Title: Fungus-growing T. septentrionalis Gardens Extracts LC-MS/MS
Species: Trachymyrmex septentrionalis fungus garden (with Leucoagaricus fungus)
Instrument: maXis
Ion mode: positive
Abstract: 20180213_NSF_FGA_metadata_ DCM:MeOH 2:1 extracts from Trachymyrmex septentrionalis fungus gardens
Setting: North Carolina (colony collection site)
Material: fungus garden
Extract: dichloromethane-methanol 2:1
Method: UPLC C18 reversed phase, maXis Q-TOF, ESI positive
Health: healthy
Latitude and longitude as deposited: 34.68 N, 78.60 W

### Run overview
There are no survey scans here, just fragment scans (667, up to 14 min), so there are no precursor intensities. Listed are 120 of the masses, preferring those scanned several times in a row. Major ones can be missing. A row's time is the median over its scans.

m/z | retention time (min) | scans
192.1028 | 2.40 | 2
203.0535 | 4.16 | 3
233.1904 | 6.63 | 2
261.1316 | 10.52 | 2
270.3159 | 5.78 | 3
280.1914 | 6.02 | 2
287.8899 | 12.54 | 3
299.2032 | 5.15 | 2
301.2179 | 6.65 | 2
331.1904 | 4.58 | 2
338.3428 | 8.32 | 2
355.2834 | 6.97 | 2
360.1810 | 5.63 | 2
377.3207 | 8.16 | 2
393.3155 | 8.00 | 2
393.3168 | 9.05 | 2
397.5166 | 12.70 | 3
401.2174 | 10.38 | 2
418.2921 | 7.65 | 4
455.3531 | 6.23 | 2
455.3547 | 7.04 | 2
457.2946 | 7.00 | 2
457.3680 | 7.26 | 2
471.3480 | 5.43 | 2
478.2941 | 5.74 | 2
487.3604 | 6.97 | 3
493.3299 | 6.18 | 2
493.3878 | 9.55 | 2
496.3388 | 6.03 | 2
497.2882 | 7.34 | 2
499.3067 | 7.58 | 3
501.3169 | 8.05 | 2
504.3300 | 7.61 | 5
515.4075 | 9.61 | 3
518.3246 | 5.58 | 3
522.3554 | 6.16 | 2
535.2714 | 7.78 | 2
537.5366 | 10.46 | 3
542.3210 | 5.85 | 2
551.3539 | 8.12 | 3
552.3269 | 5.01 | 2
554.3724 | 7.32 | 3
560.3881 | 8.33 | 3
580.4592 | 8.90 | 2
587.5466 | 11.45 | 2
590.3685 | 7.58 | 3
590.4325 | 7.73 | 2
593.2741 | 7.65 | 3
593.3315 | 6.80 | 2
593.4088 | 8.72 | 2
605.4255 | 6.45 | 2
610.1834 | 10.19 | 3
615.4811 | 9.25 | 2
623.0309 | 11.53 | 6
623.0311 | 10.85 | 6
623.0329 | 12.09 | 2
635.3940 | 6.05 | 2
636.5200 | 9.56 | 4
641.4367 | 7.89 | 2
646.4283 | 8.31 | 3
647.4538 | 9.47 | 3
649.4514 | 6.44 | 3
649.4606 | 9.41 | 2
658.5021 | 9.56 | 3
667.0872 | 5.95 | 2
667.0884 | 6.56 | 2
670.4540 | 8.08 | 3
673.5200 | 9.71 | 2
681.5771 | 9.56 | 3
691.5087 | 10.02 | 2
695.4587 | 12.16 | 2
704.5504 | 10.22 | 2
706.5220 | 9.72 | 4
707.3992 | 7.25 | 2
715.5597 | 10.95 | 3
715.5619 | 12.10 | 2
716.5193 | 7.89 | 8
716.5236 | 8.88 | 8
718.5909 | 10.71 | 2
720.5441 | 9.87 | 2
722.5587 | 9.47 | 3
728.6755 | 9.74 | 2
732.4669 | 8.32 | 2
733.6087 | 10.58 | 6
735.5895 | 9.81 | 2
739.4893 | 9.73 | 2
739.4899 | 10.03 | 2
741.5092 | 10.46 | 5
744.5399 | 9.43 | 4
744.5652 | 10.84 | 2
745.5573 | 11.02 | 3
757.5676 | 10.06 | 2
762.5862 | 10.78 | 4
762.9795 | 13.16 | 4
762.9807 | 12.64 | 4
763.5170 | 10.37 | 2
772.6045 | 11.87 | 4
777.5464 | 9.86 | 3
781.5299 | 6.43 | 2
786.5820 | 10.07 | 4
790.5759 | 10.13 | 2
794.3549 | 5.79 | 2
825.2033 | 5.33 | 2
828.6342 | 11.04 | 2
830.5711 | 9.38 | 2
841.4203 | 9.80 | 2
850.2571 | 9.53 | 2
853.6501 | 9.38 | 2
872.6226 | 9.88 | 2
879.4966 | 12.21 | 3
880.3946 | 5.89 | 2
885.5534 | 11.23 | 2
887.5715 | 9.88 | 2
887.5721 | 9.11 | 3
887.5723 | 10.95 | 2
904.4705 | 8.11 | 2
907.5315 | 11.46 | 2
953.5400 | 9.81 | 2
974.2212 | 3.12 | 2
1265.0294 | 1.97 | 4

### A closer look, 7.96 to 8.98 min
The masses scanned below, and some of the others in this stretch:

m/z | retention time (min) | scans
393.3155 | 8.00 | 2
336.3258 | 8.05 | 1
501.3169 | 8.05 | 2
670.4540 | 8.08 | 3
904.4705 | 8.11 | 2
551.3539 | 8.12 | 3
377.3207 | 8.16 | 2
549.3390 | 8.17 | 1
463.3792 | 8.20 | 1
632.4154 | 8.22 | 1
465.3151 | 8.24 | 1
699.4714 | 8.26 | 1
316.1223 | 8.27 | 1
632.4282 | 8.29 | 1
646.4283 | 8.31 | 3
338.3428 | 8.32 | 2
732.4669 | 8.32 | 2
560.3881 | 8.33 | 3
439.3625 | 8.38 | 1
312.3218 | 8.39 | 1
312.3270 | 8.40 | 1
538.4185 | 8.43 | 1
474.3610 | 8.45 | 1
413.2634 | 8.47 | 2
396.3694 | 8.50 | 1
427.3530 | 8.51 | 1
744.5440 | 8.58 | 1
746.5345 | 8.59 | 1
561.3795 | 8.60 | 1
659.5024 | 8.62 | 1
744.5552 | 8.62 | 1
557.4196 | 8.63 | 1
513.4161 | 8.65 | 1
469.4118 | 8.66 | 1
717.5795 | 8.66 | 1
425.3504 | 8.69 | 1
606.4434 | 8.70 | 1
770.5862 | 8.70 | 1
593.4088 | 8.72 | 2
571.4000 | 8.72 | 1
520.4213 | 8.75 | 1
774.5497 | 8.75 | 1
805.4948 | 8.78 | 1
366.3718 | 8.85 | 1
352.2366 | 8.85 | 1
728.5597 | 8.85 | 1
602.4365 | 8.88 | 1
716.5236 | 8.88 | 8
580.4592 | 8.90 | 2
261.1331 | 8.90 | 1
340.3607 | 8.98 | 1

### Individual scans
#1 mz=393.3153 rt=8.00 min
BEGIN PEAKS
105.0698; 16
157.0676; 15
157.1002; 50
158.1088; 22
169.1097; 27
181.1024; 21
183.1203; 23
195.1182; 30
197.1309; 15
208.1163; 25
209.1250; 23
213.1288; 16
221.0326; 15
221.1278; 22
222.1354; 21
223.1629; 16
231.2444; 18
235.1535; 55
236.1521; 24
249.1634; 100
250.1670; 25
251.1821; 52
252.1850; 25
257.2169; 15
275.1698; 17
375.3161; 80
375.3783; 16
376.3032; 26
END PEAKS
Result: Peaks explained: 249.1634 C19H21+, 213.1288 C15H17O+, 195.1182 C15H15+, 181.1024 C14H13+, 157.1002 C12H13+, 105.0698 C8H9+. Ion formula probably C28H41O+. Some main peaks are unassigned, so the spectrum may be mixed.

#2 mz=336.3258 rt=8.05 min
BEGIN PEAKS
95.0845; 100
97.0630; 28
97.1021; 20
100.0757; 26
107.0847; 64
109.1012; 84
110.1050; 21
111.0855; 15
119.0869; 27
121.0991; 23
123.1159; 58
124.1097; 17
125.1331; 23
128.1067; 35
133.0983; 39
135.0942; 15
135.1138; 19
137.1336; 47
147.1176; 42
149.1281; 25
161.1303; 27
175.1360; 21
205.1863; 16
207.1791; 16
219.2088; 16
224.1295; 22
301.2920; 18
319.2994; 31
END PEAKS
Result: Neutral losses: NH3 to 319.2994. Assigned ions: 109.1012 C8H13+, 95.0845 C7H11+. Tentatively the lipid FA 22:2 amide (C22H41NO, [M+H]+).

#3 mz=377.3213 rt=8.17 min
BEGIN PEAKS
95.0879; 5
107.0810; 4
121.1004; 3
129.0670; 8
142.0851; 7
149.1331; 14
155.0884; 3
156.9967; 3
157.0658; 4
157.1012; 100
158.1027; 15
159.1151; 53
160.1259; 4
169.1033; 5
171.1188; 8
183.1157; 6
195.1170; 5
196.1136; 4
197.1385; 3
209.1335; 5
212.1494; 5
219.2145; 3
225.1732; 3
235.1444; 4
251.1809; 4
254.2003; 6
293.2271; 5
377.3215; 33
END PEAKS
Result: Ion formula probably C28H41+. This scan alone may not settle the call.

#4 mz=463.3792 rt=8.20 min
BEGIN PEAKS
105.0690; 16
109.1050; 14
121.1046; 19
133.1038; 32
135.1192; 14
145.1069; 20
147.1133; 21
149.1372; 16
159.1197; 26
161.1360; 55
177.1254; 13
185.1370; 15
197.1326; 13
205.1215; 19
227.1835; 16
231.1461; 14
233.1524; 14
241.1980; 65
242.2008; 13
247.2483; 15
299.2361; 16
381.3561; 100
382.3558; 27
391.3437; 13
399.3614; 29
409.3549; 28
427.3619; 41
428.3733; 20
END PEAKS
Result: Assigned product ions: 399.3614 C28H47O+, 233.1524 C15H21O2+, 205.1215 C13H17O2+, 105.0690 C8H9+. Ion formula probably C29H51O4+. Some main peaks are unassigned, so the spectrum may be mixed.

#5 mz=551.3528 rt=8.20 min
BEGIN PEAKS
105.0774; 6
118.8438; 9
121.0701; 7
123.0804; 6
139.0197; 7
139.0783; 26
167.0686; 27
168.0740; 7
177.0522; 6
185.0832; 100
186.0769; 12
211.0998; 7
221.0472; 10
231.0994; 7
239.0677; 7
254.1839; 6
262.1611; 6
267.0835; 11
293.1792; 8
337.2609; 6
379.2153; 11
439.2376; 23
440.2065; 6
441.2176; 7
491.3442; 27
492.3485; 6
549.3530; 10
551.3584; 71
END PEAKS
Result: Ion formula probably C29H52NaO8+. This scan alone may not settle the call. Some main peaks are unassigned, so the spectrum may be mixed.

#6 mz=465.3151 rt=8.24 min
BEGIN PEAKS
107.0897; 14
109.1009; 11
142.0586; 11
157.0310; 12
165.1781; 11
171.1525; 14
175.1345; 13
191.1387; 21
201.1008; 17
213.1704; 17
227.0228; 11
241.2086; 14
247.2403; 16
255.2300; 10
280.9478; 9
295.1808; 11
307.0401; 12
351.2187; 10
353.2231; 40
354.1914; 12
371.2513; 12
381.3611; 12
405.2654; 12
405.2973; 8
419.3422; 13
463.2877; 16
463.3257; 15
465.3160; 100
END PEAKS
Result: Neutral losses: C2H4O2 to 405.2973. Small ions: 109.1009 C8H13+. Formula: undetermined. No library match.

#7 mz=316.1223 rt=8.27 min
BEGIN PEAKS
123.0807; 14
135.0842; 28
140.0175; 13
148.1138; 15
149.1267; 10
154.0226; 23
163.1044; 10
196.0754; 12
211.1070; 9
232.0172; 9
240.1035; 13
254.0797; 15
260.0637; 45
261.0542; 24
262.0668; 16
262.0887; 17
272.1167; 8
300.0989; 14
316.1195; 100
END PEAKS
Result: Composition C17H19ClN3O+; not identified further. This scan alone may not settle the call. Some main peaks are unassigned, so the spectrum may be mixed.

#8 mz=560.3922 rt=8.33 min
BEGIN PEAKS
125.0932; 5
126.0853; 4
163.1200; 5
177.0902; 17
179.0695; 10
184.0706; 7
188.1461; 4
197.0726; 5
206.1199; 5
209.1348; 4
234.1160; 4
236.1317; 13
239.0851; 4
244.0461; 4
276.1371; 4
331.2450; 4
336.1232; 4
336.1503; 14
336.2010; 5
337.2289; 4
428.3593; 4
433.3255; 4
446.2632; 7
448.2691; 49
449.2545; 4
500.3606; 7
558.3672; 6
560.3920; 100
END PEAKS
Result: Ion C31H55NNaO6+, likely [M+Na]+ of C31H55NO6; structure open. This scan alone may not settle the call.

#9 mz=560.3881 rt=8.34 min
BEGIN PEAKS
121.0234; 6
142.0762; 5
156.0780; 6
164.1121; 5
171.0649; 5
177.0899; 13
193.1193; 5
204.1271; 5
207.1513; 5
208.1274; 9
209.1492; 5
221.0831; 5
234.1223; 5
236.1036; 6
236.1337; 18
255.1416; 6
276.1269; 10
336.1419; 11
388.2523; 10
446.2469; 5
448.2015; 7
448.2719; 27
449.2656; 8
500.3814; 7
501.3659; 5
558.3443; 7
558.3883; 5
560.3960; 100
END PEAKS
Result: Ion formula probably C31H55NNaO6+. This scan alone may not settle the call.

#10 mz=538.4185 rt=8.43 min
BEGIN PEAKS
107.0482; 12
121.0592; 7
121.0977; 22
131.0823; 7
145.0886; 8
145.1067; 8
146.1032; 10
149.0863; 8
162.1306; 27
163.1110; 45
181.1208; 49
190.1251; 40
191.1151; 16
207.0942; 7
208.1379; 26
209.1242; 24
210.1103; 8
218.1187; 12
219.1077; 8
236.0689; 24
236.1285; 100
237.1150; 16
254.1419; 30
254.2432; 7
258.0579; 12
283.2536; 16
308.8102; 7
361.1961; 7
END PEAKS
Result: Formula: undetermined. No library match.

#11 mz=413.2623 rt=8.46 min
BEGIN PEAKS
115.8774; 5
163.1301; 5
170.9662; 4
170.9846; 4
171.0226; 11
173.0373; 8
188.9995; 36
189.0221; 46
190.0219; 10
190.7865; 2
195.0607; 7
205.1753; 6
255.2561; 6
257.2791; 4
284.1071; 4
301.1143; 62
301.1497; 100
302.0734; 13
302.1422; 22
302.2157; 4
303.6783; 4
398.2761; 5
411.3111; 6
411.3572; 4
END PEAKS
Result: Ion formula probably C24H38NaO4+. This scan alone may not settle the call. Some main peaks are unassigned, so the spectrum may be mixed.

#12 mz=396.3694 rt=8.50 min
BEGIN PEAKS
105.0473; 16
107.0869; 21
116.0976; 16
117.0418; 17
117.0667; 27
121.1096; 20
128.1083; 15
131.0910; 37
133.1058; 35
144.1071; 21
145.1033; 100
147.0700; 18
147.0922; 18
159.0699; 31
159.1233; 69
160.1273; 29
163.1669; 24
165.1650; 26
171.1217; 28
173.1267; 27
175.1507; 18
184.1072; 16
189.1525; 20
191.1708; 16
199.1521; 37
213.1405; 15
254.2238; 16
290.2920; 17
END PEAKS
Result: Small ions: 165.1650 C12H21+, 159.1233 C6H15N4O+, 128.1083 C7H14NO+, 107.0869 C8H11+. Formula: undetermined. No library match.

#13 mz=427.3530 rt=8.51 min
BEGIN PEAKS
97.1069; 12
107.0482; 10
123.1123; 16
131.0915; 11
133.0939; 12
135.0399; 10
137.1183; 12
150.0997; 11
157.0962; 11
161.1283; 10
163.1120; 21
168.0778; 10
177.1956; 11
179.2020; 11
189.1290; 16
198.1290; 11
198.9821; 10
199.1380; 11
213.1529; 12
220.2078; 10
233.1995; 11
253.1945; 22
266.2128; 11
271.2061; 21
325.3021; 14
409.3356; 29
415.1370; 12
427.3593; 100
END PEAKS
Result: Ion formula probably C29H47O2+. This scan alone may not settle the call. Some main peaks are unassigned, so the spectrum may be mixed.

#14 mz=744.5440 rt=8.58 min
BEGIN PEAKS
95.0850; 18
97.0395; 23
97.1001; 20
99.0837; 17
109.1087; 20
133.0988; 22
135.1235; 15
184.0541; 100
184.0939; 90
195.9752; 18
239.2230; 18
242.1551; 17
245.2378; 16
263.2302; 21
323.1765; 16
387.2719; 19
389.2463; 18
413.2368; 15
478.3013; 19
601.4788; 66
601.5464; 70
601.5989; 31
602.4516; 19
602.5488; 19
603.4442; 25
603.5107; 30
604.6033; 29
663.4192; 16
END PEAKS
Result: Small ions: 97.1001 C7H13+, 97.0395 C4H5N2O+. Formula: undetermined. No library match.

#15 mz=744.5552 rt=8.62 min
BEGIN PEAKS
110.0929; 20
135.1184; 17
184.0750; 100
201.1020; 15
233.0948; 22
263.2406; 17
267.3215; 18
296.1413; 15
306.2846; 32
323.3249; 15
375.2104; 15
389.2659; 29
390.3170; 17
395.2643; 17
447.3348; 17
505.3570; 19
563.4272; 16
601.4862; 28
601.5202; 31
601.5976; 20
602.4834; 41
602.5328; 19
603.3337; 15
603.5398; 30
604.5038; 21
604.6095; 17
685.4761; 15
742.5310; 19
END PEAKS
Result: Neutral losses: C2H8NO4P to 603.5398. Fragment formulas: 603.5398 C39H71O4+, 601.5202 C39H69O4+, 389.2659 C24H37O4+, 184.0750 C12H10NO+. Ion formula probably C41H79NO8P+.

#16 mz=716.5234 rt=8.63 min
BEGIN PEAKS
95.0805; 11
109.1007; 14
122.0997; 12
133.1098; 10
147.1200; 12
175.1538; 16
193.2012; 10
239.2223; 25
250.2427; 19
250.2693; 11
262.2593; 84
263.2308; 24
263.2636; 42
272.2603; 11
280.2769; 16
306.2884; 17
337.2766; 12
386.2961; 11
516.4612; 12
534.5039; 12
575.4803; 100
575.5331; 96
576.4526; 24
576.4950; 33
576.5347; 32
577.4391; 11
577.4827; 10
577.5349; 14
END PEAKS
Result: Fragments: 577.4827 C36H65O5+, 575.4803 C33H68O5P+, 516.4612 C30H62NO5+, 272.2603 C16H34NO2+, 109.1007 C8H13+. Ion formula probably C39H75NO8P+.

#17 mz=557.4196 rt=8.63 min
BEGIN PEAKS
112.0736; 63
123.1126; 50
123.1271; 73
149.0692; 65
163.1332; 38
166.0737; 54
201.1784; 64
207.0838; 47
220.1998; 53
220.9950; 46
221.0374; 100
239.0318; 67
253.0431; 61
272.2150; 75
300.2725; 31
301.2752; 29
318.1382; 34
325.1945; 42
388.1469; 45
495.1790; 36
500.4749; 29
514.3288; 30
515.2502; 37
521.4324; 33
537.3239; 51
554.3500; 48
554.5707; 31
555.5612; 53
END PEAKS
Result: Small ions: 163.1332 C8H19O3+. Formula: undetermined. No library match.

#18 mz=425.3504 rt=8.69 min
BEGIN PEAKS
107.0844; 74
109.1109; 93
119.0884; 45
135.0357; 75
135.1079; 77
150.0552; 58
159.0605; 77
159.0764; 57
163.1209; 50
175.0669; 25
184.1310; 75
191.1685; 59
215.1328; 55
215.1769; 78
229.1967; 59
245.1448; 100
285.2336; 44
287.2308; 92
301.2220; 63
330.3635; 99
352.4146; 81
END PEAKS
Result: Assigned ions: 285.2336 C19H29N2+, 229.1967 C17H25+, 163.1209 C8H16N2Na+. Ion formula probably C26H46N2NaO+.

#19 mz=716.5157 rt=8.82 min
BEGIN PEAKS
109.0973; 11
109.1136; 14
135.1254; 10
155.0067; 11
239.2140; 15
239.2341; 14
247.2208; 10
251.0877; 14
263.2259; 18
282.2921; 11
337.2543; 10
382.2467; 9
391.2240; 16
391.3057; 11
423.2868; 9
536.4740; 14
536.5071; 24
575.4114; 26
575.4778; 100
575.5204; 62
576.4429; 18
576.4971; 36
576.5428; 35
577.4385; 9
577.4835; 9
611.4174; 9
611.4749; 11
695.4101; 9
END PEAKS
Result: Ion formula probably C39H75NO8P+. This scan alone may not settle the call.

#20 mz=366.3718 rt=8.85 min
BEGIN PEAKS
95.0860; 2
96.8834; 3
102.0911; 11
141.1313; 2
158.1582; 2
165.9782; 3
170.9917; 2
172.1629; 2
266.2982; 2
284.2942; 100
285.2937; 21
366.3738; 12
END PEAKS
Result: Tentatively the lipid FA 24:1 amide (C24H47NO, [M+H]+). This scan alone may not settle the call.

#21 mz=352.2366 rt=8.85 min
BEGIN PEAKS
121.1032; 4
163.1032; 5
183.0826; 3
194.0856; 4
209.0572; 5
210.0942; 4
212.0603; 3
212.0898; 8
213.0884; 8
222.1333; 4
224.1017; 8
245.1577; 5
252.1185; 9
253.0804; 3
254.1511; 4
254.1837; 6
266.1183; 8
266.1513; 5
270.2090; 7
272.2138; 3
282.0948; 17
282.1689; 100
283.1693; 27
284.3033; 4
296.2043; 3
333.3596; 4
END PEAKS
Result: Composition C22H30N3O+; not identified further. This scan alone may not settle the call.

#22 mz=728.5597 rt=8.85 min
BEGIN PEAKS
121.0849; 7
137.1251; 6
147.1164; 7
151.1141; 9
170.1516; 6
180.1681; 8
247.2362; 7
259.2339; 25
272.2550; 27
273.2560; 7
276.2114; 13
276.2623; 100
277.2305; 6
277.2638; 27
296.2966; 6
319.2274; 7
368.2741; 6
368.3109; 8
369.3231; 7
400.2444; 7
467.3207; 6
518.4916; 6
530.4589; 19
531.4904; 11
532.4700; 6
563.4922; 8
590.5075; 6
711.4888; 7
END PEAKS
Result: Ion formula probably C41H78NO9+. This scan alone may not settle the call. Some main peaks are unassigned, so the spectrum may be mixed.

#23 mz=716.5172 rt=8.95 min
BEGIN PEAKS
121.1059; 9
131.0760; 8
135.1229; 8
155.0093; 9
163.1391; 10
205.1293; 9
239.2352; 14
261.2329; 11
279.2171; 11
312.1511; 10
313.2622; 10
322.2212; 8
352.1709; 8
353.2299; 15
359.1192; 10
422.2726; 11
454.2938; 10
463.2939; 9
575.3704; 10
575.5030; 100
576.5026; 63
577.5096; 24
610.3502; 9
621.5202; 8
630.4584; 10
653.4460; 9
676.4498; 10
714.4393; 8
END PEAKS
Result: Neutral losses: C2H8NO4P to 575.5030. Assigned ions: 575.5030 C37H67O4+, 353.2299 C20H33O5+. Probably PE 34:2, C39H74NO8P, as [M+H]+.

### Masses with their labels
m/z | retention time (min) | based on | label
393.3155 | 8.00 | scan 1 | tentatively C28H41O+ (the spectrum may be mixed)
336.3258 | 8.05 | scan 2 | tentatively FA 22:2 amide, C22H41NO [M+H]+, usually a lab contaminant
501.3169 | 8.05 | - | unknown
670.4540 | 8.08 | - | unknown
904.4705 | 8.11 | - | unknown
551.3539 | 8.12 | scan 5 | tentatively C29H52NaO8+ (the spectrum may be mixed)
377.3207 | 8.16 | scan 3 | tentatively C28H41+
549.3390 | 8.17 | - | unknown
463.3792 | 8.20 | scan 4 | tentatively C29H51O4+ (the spectrum may be mixed)
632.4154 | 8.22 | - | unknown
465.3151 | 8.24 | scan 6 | unknown
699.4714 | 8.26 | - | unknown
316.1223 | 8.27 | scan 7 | probably C17H19ClN3O+ (the spectrum may be mixed)
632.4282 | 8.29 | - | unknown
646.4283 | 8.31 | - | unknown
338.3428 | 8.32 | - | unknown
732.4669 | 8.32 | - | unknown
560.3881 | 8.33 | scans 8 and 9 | probably C31H55NO6 [M+Na]+
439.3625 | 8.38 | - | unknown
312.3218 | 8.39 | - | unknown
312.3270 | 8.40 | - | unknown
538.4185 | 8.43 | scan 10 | unknown
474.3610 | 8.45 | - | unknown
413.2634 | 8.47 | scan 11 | tentatively C24H38NaO4+ (the spectrum may be mixed)
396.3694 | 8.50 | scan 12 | unknown
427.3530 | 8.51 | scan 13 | tentatively C29H47O2+ (the spectrum may be mixed)
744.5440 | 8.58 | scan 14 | unknown
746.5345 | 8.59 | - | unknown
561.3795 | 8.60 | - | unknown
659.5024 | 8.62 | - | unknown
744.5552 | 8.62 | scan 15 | tentatively C41H79NO8P+
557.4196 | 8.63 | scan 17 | unknown
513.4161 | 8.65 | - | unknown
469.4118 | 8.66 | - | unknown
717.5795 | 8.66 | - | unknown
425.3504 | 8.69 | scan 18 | tentatively C26H46N2NaO+
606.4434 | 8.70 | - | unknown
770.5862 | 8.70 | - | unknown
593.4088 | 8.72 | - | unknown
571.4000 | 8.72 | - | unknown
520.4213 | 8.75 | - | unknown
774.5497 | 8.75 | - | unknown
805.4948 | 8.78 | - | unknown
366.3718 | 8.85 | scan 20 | tentatively FA 24:1 amide, C24H47NO [M+H]+, usually a lab contaminant
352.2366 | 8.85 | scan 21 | probably C22H30N3O+
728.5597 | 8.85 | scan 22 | tentatively C41H78NO9+ (the spectrum may be mixed)
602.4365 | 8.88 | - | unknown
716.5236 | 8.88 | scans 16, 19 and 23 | likely PE 34:2, C39H74NO8P [M+H]+
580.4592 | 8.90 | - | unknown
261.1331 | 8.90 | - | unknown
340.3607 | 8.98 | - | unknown